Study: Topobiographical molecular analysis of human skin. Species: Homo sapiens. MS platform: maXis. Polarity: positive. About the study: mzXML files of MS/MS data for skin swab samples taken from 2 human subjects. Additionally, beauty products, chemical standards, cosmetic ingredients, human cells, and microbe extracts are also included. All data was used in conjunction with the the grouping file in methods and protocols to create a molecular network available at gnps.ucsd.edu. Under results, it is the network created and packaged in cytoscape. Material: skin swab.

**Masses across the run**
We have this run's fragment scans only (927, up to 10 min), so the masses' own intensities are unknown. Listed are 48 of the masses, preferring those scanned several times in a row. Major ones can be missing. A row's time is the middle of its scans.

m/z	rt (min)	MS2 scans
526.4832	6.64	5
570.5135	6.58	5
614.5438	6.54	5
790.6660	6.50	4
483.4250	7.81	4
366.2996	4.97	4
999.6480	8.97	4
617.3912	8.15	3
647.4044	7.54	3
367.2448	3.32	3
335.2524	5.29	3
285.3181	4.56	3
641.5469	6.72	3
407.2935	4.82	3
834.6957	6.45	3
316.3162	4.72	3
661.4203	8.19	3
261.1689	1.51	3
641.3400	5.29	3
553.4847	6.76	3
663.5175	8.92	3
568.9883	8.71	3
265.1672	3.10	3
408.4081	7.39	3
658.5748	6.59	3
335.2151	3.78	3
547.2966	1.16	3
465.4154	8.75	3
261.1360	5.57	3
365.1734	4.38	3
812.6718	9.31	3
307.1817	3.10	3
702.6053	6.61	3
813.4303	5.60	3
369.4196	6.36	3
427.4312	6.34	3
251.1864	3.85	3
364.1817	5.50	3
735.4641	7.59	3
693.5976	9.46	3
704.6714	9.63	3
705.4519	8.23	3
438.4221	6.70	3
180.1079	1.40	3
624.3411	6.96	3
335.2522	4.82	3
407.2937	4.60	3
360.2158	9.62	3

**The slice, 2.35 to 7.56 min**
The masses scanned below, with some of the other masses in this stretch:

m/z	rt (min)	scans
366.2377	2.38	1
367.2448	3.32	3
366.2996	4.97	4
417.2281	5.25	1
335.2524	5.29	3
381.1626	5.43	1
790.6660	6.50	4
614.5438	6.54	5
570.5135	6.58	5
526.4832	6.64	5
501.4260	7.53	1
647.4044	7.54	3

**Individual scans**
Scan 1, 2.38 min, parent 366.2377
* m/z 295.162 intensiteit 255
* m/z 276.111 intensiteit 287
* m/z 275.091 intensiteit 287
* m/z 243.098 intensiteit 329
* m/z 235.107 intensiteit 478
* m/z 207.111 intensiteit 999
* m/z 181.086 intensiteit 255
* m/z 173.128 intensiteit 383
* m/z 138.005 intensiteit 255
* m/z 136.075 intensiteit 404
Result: Ion formula probably C22H33NNaO2+. This ion alone may not settle the call.

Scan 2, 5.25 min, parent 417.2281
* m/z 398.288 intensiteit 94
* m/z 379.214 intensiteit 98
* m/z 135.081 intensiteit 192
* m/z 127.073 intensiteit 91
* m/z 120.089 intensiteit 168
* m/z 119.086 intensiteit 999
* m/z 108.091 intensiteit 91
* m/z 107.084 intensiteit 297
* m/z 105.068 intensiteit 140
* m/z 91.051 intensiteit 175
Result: Ion formula probably C24H33O6+.
Fragment ions: m/z 105.068 C8H9+ | m/z 107.084 C8H11+ | m/z 119.086 C9H11+ | m/z 135.081 C9H11O+ | m/z 379.214 C21H31O6+

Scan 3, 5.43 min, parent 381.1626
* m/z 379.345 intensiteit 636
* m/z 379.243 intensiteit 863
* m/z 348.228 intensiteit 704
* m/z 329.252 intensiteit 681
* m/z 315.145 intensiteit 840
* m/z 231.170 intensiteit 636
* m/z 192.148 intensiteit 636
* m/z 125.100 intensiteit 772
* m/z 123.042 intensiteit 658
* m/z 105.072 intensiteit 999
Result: Ion formula probably C21H26NaO5+. This ion alone may not settle the call.

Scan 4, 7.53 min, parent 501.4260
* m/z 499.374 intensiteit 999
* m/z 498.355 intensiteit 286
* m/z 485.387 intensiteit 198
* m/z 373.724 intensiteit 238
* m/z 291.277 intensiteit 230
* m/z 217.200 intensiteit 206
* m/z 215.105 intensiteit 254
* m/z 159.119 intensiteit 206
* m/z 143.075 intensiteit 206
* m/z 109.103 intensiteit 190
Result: Ion formula probably C28H57N2O5+. This ion alone may not settle the call.

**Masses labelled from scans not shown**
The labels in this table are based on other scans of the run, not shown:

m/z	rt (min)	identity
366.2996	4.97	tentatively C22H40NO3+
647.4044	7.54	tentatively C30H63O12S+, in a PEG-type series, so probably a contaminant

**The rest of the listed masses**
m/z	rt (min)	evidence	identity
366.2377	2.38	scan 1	tentatively C22H33NNaO2+
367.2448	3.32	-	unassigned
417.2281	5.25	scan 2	tentatively C24H33O6+
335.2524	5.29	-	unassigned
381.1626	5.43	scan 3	tentatively C21H26NaO5+
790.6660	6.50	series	probably an ethoxylated polymer, one of a series with steps of C2H4O
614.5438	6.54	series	probably an ethoxylated polymer, one of a series with steps of C2H4O
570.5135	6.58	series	probably an ethoxylated polymer, one of a series with steps of C2H4O
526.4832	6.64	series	probably an ethoxylated polymer, one of a series with steps of C2H4O
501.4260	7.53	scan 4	tentatively C28H57N2O5+